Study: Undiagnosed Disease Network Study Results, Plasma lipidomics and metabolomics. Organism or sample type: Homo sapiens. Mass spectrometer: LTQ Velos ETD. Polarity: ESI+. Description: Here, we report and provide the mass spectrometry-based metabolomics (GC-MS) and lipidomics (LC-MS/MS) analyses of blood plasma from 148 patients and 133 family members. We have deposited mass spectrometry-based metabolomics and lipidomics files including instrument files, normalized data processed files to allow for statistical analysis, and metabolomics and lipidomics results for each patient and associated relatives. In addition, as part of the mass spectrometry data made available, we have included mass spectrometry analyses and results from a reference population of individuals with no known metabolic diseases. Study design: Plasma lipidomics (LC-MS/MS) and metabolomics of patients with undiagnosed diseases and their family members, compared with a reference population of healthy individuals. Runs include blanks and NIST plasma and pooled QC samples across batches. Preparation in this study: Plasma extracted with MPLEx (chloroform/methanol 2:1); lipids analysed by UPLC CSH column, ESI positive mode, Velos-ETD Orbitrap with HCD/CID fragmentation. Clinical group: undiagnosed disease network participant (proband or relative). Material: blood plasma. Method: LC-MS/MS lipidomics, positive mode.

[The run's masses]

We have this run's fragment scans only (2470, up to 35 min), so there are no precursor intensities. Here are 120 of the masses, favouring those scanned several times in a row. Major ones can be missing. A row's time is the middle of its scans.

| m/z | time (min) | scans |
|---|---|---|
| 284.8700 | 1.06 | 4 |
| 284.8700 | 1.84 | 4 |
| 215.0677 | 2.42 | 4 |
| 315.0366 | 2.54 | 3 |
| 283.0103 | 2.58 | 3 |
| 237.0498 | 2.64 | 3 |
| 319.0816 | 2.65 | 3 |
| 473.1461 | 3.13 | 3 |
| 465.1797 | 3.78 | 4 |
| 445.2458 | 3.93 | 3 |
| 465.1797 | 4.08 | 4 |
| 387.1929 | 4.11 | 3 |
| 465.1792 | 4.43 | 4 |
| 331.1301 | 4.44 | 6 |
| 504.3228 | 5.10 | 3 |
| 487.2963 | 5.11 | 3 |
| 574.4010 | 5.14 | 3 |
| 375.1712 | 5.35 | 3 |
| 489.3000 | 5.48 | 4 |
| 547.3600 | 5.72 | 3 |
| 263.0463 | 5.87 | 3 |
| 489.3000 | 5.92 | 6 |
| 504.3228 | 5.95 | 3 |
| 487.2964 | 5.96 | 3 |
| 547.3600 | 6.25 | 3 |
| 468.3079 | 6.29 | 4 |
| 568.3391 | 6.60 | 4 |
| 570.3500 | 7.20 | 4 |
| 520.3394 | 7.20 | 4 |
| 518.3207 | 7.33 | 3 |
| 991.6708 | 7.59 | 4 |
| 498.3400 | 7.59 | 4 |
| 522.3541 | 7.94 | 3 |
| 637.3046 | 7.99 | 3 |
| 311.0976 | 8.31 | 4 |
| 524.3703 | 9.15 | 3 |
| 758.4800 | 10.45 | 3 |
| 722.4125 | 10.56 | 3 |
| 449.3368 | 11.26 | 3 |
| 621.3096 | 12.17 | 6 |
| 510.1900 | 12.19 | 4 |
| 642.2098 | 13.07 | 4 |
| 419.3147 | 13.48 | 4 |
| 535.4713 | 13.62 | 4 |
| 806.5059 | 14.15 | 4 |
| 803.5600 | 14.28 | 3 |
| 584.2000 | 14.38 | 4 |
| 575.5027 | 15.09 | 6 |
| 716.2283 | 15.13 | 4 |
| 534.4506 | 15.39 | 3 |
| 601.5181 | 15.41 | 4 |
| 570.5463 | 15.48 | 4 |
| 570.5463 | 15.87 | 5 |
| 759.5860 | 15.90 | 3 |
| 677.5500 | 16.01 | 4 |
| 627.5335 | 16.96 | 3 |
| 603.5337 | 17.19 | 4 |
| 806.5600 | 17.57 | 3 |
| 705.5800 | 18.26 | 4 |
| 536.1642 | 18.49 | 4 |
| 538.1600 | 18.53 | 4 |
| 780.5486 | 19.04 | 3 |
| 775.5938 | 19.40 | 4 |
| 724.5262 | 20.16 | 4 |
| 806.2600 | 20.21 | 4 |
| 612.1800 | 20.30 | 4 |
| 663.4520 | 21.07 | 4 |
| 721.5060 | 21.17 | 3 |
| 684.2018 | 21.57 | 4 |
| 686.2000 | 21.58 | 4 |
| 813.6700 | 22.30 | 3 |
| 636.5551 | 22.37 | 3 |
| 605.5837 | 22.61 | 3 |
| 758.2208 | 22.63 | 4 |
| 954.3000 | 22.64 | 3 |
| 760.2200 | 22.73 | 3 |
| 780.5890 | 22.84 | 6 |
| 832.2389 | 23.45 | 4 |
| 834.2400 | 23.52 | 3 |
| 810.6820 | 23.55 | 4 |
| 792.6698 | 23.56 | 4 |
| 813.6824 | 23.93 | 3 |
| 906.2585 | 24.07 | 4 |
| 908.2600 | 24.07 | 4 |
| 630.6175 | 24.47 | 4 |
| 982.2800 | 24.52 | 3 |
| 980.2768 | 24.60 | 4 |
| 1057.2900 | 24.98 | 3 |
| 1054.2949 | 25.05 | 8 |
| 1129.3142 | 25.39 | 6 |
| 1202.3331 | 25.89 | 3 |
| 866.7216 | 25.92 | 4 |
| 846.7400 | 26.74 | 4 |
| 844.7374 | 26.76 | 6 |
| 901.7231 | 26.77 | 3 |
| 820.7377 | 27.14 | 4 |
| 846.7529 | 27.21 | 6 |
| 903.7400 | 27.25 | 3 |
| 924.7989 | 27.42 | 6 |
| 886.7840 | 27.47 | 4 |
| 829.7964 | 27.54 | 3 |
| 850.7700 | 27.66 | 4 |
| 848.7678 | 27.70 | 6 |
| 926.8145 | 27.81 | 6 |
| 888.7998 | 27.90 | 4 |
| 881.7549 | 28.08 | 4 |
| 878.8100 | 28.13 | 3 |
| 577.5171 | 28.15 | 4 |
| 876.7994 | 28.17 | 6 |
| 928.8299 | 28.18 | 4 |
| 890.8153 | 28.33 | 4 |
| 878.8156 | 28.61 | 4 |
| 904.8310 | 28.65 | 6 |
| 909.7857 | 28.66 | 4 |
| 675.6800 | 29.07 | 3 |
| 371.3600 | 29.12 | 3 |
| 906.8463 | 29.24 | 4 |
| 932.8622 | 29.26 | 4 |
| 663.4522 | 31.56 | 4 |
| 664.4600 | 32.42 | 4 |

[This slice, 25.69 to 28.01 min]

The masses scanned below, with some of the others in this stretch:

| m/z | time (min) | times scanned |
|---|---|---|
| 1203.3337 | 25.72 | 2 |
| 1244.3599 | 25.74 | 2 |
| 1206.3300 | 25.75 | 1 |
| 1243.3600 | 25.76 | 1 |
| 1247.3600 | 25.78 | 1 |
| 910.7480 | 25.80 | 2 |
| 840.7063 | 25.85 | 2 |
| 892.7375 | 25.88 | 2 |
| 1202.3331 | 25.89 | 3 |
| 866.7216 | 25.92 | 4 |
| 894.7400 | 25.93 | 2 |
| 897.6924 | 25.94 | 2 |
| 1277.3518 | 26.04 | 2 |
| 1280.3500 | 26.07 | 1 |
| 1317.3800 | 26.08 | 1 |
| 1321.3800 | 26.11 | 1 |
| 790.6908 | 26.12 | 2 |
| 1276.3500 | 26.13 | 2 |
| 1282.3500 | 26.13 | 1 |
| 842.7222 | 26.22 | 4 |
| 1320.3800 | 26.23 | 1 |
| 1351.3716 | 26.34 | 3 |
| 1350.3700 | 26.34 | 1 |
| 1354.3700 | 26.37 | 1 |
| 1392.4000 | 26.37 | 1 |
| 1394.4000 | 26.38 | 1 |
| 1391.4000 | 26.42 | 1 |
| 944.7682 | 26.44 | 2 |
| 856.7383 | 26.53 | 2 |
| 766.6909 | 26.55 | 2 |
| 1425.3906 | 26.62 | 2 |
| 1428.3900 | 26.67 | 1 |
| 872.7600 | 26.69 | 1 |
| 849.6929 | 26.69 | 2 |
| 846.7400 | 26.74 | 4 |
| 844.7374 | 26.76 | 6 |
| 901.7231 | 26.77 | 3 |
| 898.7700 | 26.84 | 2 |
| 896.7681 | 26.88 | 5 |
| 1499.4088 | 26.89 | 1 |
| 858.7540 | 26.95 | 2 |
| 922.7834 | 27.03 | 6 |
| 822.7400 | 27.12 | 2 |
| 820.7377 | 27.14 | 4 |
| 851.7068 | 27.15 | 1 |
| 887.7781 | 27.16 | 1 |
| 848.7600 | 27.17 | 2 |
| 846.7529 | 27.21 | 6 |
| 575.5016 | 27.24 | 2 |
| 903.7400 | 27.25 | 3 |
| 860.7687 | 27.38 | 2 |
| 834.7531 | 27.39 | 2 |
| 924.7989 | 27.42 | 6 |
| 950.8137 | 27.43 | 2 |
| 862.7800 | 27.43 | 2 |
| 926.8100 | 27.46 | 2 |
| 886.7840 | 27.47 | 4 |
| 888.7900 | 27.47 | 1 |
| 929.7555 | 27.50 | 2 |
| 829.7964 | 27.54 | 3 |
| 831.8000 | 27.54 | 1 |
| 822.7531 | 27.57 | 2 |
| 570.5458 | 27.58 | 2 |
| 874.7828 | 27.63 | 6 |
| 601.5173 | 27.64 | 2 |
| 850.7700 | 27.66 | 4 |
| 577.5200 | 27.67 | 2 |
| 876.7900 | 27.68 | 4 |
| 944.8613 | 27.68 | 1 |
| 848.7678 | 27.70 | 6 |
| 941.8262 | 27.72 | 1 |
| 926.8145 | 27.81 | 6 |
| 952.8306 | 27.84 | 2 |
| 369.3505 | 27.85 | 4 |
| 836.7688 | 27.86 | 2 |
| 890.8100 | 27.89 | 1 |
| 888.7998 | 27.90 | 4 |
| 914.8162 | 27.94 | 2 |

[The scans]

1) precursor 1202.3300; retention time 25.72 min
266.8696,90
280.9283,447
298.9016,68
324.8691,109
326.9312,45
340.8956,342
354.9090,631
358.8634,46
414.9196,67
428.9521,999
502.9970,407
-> Likely siloxane background ion. A better scan would help confirm this.

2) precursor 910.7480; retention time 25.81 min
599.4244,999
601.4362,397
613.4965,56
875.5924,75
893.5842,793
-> Tentative composition C57H100NO7+. A better scan would help confirm this. Some main peaks are unassigned, so the spectrum may be mixed.

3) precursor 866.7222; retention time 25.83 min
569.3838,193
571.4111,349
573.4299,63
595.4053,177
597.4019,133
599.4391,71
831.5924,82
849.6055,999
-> The ion is C55H96NO6+. A better scan would help confirm this. Some main peaks are unassigned, so the spectrum may be mixed.

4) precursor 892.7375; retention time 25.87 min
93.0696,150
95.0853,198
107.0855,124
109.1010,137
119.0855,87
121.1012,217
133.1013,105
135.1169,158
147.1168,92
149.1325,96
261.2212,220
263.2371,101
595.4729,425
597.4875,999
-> Level 3: TG 54:8 | C57H94O6 | [M+NH4]+. Sum composition; the individual chains are not resolved.
Peak formulas, by exact mass: m/z 597.4875 C39H65O4+ | m/z 595.4729 C39H63O4+ | m/z 263.2371 C18H31O+ | m/z 261.2212 C18H29O+ | m/z 149.1325 C11H17+ | m/z 147.1168 C11H15+ | m/z 135.1169 C10H15+ | m/z 133.1013 C10H13+ | m/z 121.1012 C9H13+ | m/z 119.0855 C9H11+ | m/z 109.1010 C8H13+ | m/z 107.0855 C8H11+ | m/z 95.0853 C7H11+ | m/z 93.0696 C7H9+

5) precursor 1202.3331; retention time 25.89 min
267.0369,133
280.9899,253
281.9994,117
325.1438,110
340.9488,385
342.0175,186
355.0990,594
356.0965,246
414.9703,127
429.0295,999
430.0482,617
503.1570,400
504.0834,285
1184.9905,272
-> Likely siloxane background ion. A better scan would help confirm this.

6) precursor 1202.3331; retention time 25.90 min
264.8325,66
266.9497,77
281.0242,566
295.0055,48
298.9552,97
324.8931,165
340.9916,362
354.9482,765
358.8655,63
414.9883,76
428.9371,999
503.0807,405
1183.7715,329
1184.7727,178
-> Likely siloxane background ion. A better scan would help confirm this.

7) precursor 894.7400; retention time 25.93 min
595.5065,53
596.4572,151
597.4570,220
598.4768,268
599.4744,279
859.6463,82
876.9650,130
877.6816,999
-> Tentative composition C57H98NO6+. What was isolated is the M+2 isotope of that ion.

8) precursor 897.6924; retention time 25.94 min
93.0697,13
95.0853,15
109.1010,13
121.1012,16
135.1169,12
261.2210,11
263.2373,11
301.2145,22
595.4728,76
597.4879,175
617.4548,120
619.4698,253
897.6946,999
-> Elutes with scan 4, and together they fit one molecule, C57H94O6, as [M+NH4]+ there and [M+Na]+ here. The ion is then C57H94NaO6+.
Peak formulas, by exact mass: m/z 897.6946 C57H94NaO6+ (precursor) | m/z 597.4879 C39H65O4+ | m/z 595.4728 C39H63O4+ | m/z 301.2145 C18H30NaO2+ | m/z 263.2373 C18H31O+ | m/z 261.2210 C18H29O+ | m/z 135.1169 C10H15+ | m/z 121.1012 C9H13+ | m/z 109.1010 C8H13+ | m/z 95.0853 C7H11+ | m/z 93.0697 C7H9+

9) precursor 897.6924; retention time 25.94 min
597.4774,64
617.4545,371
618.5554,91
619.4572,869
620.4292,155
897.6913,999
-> Comes out with scan 4, and the two masses fit one molecule, C57H94O6, as [M+NH4]+ there and [M+Na]+ here. The ion is then C57H94NaO6+.

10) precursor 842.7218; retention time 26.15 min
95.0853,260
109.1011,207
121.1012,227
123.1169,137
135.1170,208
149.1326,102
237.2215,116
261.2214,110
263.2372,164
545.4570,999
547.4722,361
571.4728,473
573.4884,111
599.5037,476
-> Level 3: TG 50:5 | C53H92O6 | [M+NH4]+.
Peak formulas, by exact mass: m/z 599.5037 C39H67O4+ | m/z 573.4884 C37H65O4+ | m/z 571.4728 C37H63O4+ | m/z 547.4722 C35H63O4+ | m/z 545.4570 C35H61O4+ | m/z 263.2372 C18H31O+ | m/z 261.2214 C18H29O+ | m/z 237.2215 C16H29O+ | m/z 149.1326 C11H17+ | m/z 135.1170 C10H15+ | m/z 123.1169 C9H15+ | m/z 121.1012 C9H13+ | m/z 109.1011 C8H13+ | m/z 95.0853 C7H11+

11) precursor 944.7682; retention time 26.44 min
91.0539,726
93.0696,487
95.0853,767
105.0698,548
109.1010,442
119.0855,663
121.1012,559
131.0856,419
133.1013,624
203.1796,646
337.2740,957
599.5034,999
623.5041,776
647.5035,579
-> Lipid: TG 58:10 (C61H98O6, [M+NH4]+). Sum composition; the individual chains are not resolved.
Peak formulas, by exact mass: m/z 647.5035 C43H67O4+ | m/z 623.5041 C41H67O4+ | m/z 599.5034 C39H67O4+ | m/z 337.2740 C21H37O3+ | m/z 203.1796 C15H23+ | m/z 133.1013 C10H13+ | m/z 131.0856 C10H11+ | m/z 121.1012 C9H13+ | m/z 119.0855 C9H11+ | m/z 109.1010 C8H13+ | m/z 105.0698 C8H9+ | m/z 95.0853 C7H11+ | m/z 93.0696 C7H9+ | m/z 91.0539 C7H7+

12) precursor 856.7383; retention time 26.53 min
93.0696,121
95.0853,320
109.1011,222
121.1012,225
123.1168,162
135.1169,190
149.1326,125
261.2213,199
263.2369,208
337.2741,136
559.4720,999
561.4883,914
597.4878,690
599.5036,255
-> triacylglycerol; TG 51:5; C54H94O6; [M+NH4]+. Sum composition; the individual chains are not resolved.
Peak formulas, by exact mass: m/z 599.5036 C39H67O4+ | m/z 597.4878 C39H65O4+ | m/z 561.4883 C36H65O4+ | m/z 559.4720 C36H63O4+ | m/z 337.2741 C21H37O3+ | m/z 263.2369 C18H31O+ | m/z 261.2213 C18H29O+ | m/z 149.1326 C11H17+ | m/z 135.1169 C10H15+ | m/z 123.1168 C9H15+ | m/z 121.1012 C9H13+ | m/z 109.1011 C8H13+ | m/z 95.0853 C7H11+ | m/z 93.0696 C7H9+

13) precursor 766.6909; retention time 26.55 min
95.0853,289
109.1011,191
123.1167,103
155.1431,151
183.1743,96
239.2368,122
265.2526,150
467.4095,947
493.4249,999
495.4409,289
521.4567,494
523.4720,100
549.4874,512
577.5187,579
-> [M+NH4]+ of TG 44:1, C47H88O6 (rule-based lipid annotation). Only the total of carbons and double bonds is known.
Peak formulas, by exact mass: m/z 577.5187 C37H69O4+ | m/z 549.4874 C35H65O4+ | m/z 523.4720 C33H63O4+ | m/z 521.4567 C33H61O4+ | m/z 495.4409 C31H59O4+ | m/z 493.4249 C31H57O4+ | m/z 467.4095 C29H55O4+ | m/z 265.2526 C18H33O+ | m/z 239.2368 C16H31O+ | m/z 183.1743 C12H23O+ | m/z 155.1431 C10H19O+ | m/z 123.1167 C9H15+ | m/z 109.1011 C8H13+ | m/z 95.0853 C7H11+

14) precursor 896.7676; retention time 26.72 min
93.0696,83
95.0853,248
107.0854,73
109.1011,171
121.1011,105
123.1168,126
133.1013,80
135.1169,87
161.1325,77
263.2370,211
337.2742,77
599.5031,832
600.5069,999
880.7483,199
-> Level 3: TG 54:6 | C57H98O6 | [M+NH4]+. Only the total of carbons and double bonds is known.
Peak formulas, by exact mass: m/z 880.7483 C57H100O6+• | m/z 599.5031 C39H67O4+ | m/z 337.2742 C21H37O3+ | m/z 263.2370 C18H31O+ | m/z 161.1325 C12H17+ | m/z 135.1169 C10H15+ | m/z 133.1013 C10H13+ | m/z 123.1168 C9H15+ | m/z 121.1011 C9H13+ | m/z 109.1011 C8H13+ | m/z 107.0854 C8H11+ | m/z 95.0853 C7H11+ | m/z 93.0696 C7H9+

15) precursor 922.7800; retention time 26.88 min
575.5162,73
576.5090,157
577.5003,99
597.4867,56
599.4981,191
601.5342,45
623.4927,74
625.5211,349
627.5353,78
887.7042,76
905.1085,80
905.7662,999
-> triacylglycerol; TG 56:7; C59H100O6; [M+NH4]+. Sum composition; the individual chains are not resolved.
Peak formulas, by exact mass: m/z 627.5353 C41H71O4+ | m/z 625.5211 C41H69O4+ | m/z 601.5342 C43H69O+ | m/z 597.4867 C39H65O4+ | m/z 576.5090 C37H68O4+•

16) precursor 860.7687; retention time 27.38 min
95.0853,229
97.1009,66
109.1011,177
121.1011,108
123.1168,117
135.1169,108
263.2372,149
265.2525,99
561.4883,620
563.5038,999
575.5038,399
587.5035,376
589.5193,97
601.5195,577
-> [M+NH4]+ of TG 51:3, C54H98O6 (rule-based lipid annotation). Only the total of carbons and double bonds is known.
Peak formulas, by exact mass: m/z 601.5195 C39H69O4+ | m/z 589.5193 C38H69O4+ | m/z 587.5035 C38H67O4+ | m/z 575.5038 C37H67O4+ | m/z 563.5038 C36H67O4+ | m/z 561.4883 C36H65O4+ | m/z 265.2525 C18H33O+ | m/z 263.2372 C18H31O+ | m/z 135.1169 C10H15+ | m/z 123.1168 C9H15+ | m/z 121.1011 C9H13+ | m/z 109.1011 C8H13+ | m/z 97.1009 C7H13+ | m/z 95.0853 C7H11+

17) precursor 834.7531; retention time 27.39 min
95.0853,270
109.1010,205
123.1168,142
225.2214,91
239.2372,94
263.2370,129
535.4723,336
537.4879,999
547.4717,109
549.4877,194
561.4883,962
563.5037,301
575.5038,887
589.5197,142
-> Lipid: TG 49:2 (C52H96O6, [M+NH4]+). Only the total of carbons and double bonds is known.
Peak formulas, by exact mass: m/z 589.5197 C38H69O4+ | m/z 575.5038 C37H67O4+ | m/z 563.5037 C36H67O4+ | m/z 561.4883 C36H65O4+ | m/z 549.4877 C35H65O4+ | m/z 547.4717 C35H63O4+ | m/z 537.4879 C34H65O4+ | m/z 535.4723 C34H63O4+ | m/z 263.2370 C18H31O+ | m/z 239.2372 C16H31O+ | m/z 225.2214 C15H29O+ | m/z 123.1168 C9H15+ | m/z 109.1010 C8H13+ | m/z 95.0853 C7H11+

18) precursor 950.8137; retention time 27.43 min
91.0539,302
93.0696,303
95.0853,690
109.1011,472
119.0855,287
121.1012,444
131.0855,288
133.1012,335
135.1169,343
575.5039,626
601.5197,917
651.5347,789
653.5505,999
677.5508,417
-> Level 3: TG 58:7 | C61H104O6 | [M+NH4]+. Sum composition; the individual chains are not resolved.
Peak formulas, by exact mass: m/z 677.5508 C45H73O4+ | m/z 653.5505 C43H73O4+ | m/z 651.5347 C43H71O4+ | m/z 601.5197 C39H69O4+ | m/z 575.5039 C37H67O4+ | m/z 135.1169 C10H15+ | m/z 133.1012 C10H13+ | m/z 131.0855 C10H11+ | m/z 121.1012 C9H13+ | m/z 119.0855 C9H11+ | m/z 109.1011 C8H13+ | m/z 95.0853 C7H11+ | m/z 93.0696 C7H9+ | m/z 91.0539 C7H7+

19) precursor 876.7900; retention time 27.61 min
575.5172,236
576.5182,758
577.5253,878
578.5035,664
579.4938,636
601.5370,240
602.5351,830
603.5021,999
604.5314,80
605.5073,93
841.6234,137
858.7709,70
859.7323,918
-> Tentative composition C55H104NO6+. What was isolated is the M+2 isotope of that ion.

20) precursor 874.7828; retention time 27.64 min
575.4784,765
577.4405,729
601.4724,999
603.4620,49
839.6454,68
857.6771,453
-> The ion is C55H104NO6+. A better scan would help confirm this. Some main peaks are unassigned, so the spectrum may be mixed.

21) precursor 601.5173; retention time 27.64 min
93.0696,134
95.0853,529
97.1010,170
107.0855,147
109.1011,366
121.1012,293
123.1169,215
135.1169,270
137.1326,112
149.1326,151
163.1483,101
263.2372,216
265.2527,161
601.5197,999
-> Likely formula C39H70O5 ([M+H-H2O]+, ion C39H69O4+).
Peak formulas, by exact mass: m/z 601.5197 C39H69O4+ (precursor) | m/z 265.2527 C18H33O+ | m/z 263.2372 C18H31O+ | m/z 163.1483 C12H19+ | m/z 149.1326 C11H17+ | m/z 137.1326 C10H17+ | m/z 135.1169 C10H15+ | m/z 123.1169 C9H15+ | m/z 121.1012 C9H13+ | m/z 109.1011 C8H13+ | m/z 107.0855 C8H11+ | m/z 97.1010 C7H13+ | m/z 95.0853 C7H11+ | m/z 93.0696 C7H9+

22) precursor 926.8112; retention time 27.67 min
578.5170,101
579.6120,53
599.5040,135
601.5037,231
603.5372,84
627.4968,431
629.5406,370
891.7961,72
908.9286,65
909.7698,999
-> The ion is C59H108NO6+. A better scan would help confirm this.

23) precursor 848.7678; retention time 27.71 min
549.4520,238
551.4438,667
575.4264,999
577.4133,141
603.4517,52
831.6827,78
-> The ion is C53H102NO6+. A better scan would help confirm this. Some main peaks are unassigned, so the spectrum may be mixed.

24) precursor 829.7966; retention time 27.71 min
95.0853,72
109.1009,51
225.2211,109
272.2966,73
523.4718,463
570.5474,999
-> Fragments with one fitting formula: 109.1009 C8H13+, 95.0853 C7H11+. Formula: undetermined. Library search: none.

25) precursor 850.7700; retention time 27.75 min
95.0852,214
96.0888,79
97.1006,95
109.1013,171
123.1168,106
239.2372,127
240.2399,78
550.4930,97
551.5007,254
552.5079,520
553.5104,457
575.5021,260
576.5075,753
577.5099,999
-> Fragments with one fitting formula: 123.1168 C9H15+, 109.1013 C8H13+, 97.1006 C7H13+, 95.0852 C7H11+. Formula: undetermined. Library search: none.

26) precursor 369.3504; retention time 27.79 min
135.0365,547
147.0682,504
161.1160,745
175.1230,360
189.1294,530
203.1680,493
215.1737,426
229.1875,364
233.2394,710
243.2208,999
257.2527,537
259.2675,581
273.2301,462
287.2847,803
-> Tentative composition C27H45+. A better scan would help confirm this. Some main peaks are unassigned, so the spectrum may be mixed.

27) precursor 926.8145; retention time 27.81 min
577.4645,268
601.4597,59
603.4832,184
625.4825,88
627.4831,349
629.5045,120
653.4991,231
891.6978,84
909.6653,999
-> Tentative composition C59H108NO6+. Some main peaks are unassigned, so the spectrum may be mixed.

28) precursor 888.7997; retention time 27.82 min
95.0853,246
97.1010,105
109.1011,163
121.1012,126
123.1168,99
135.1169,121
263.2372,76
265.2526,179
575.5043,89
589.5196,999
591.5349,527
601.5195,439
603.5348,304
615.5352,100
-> [M+NH4]+ of TG 53:3, C56H102O6 (rule-based lipid annotation). Only the total of carbons and double bonds is known.
Peak formulas, by exact mass: m/z 615.5352 C40H71O4+ | m/z 603.5348 C39H71O4+ | m/z 601.5195 C39H69O4+ | m/z 591.5349 C38H71O4+ | m/z 589.5196 C38H69O4+ | m/z 575.5043 C37H67O4+ | m/z 265.2526 C18H33O+ | m/z 263.2372 C18H31O+ | m/z 135.1169 C10H15+ | m/z 123.1168 C9H15+ | m/z 121.1012 C9H13+ | m/z 109.1011 C8H13+ | m/z 97.1010 C7H13+ | m/z 95.0853 C7H11+

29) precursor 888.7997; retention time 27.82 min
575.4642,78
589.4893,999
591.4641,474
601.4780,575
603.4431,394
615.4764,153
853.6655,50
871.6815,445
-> The ion is C56H106NO6+. A better scan would help confirm this. Some main peaks are unassigned, so the spectrum may be mixed.

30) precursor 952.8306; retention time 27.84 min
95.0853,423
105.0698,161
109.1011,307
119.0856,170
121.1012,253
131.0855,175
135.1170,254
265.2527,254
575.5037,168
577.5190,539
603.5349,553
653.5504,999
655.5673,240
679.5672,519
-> Level 3: TG 58:6 | C61H106O6 | [M+NH4]+. Sum composition; the individual chains are not resolved.
Peak formulas, by exact mass: m/z 679.5672 C45H75O4+ | m/z 655.5673 C43H75O4+ | m/z 653.5504 C43H73O4+ | m/z 603.5349 C39H71O4+ | m/z 577.5190 C37H69O4+ | m/z 575.5037 C37H67O4+ | m/z 265.2527 C18H33O+ | m/z 135.1170 C10H15+ | m/z 131.0855 C10H11+ | m/z 121.1012 C9H13+ | m/z 119.0856 C9H11+ | m/z 109.1011 C8H13+ | m/z 105.0698 C8H9+ | m/z 95.0853 C7H11+

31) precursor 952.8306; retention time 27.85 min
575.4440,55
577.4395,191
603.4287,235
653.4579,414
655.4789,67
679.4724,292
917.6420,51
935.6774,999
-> Tentative composition C61H110NO6+. A better scan would help confirm this. Some main peaks are unassigned, so the spectrum may be mixed.

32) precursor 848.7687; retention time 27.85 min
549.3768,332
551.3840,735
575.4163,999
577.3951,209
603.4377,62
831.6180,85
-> Tentative composition C53H102NO6+. Some main peaks are unassigned, so the spectrum may be mixed.

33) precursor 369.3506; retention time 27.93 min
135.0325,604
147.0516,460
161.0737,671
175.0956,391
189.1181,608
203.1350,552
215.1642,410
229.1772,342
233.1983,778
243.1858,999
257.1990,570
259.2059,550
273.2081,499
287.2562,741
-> The ion is C27H45+. A better scan would help confirm this. Some main peaks are unassigned, so the spectrum may be mixed.

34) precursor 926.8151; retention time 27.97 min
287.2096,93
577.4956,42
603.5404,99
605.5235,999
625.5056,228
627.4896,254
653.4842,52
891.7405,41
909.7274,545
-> Tentative composition C59H108NO6+. Some main peaks are unassigned, so the spectrum may be mixed.

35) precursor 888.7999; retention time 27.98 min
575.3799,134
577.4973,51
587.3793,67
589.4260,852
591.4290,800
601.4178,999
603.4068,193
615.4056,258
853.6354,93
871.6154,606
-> Tentative composition C56H106NO6+. Some main peaks are unassigned, so the spectrum may be mixed.

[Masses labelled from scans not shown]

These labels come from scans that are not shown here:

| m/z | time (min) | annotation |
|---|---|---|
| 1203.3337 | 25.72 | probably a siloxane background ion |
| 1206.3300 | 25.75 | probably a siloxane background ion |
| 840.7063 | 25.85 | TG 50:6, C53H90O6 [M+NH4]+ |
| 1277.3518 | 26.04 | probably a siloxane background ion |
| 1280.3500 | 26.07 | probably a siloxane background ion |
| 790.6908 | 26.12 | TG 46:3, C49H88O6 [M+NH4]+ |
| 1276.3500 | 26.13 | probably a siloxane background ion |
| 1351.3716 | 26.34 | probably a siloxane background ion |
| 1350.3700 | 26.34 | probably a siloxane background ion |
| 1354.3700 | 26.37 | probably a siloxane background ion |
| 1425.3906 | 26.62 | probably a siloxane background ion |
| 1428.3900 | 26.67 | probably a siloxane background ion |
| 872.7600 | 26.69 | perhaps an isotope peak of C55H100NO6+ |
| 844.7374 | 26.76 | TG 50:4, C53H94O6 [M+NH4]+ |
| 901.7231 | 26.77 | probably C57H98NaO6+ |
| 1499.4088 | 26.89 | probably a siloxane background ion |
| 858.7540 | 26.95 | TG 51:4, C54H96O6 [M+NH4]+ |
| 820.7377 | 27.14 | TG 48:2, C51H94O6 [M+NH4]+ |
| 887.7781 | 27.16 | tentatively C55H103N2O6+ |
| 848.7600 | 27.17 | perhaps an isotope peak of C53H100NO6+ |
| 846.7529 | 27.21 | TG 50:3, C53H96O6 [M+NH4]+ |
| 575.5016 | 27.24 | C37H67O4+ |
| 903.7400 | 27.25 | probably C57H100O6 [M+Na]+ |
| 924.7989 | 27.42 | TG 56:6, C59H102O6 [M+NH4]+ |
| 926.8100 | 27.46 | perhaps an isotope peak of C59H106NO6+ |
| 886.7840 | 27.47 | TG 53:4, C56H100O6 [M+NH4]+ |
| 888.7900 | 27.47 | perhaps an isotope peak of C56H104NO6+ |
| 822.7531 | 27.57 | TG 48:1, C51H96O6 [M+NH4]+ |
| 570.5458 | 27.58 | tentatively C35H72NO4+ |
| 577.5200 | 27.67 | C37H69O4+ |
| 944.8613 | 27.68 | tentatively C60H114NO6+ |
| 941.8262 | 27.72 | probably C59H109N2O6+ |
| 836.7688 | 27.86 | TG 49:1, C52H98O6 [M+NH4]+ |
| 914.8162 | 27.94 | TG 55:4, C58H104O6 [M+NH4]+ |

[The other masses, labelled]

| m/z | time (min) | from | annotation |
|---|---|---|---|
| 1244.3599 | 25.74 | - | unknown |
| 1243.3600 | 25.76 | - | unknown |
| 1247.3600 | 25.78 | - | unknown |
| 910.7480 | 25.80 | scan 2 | tentatively C57H100NO7+ (the spectrum may be mixed) |
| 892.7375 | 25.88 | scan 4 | TG 54:8, C57H94O6 [M+NH4]+ |
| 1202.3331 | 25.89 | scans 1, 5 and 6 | probably a siloxane background ion |
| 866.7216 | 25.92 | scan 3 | probably C55H96NO6+ (the spectrum may be mixed) |
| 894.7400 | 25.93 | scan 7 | perhaps an isotope peak of C57H98NO6+ |
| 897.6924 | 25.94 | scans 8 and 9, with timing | probably [M+Na]+ of the molecule that gives 892.7375 (TG 54:8) |
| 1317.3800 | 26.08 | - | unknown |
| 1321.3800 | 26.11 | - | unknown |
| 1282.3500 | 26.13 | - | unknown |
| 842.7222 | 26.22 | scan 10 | TG 50:5, C53H92O6 [M+NH4]+ |
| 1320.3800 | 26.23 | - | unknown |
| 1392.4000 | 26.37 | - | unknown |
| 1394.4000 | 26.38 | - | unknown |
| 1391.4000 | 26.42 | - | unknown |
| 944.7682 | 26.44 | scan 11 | TG 58:10, C61H98O6 [M+NH4]+ |
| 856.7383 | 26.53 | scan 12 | TG 51:5, C54H94O6 [M+NH4]+ |
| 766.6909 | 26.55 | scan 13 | TG 44:1, C47H88O6 [M+NH4]+ |
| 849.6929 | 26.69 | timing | probably [M+Na]+ of the molecule that gives 844.7374 (TG 50:4) |
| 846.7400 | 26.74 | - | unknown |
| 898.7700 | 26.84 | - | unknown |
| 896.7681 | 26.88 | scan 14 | TG 54:6, C57H98O6 [M+NH4]+ |
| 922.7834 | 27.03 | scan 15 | TG 56:7, C59H100O6 [M+NH4]+ |
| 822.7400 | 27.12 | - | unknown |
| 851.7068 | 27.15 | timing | probably [M+Na]+ of the molecule that gives 846.7529 (TG 50:3) |
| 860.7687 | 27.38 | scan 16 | TG 51:3, C54H98O6 [M+NH4]+ |
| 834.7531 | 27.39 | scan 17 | TG 49:2, C52H96O6 [M+NH4]+ |
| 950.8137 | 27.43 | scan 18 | TG 58:7, C61H104O6 [M+NH4]+ |
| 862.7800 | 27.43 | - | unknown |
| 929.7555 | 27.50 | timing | probably [M+Na]+ of the molecule that gives 924.7989 (TG 56:6) |
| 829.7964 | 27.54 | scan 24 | unknown |
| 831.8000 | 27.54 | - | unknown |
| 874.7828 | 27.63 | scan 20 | probably C55H104NO6+ (the spectrum may be mixed) |
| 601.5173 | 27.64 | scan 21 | probably C39H70O5 [M+H-H2O]+ |
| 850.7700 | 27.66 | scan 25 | unknown |
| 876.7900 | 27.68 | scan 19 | perhaps an isotope peak of C55H104NO6+ |
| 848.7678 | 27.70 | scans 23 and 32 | probably C53H102NO6+ (the spectrum may be mixed) |
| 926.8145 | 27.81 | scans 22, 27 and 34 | probably C59H108NO6+ |
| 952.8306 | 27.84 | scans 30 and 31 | TG 58:6, C61H106O6 [M+NH4]+ |
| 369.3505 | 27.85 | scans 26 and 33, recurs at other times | tentatively C27H45+ (the spectrum may be mixed) (perhaps background, or a peak's tail) |
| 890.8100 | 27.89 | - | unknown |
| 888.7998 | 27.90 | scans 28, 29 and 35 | TG 53:3, C56H102O6 [M+NH4]+ |

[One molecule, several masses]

- At 25.88 min, 2 masses probably come from one molecule, TG 54:8 (C57H94O6): 892.7375 [M+NH4]+ and 897.6924 [M+Na]+.
- At 26.76 min, 2 masses probably come from one molecule, TG 50:4 (C53H94O6): 844.7374 [M+NH4]+ and 849.6929 [M+Na]+.
- At 27.21 min, 2 masses probably come from one molecule, TG 50:3 (C53H96O6): 846.7529 [M+NH4]+ and 851.7068 [M+Na]+.
- At 27.42 min, 2 masses probably come from one molecule, TG 56:6 (C59H102O6): 924.7989 [M+NH4]+ and 929.7555 [M+Na]+.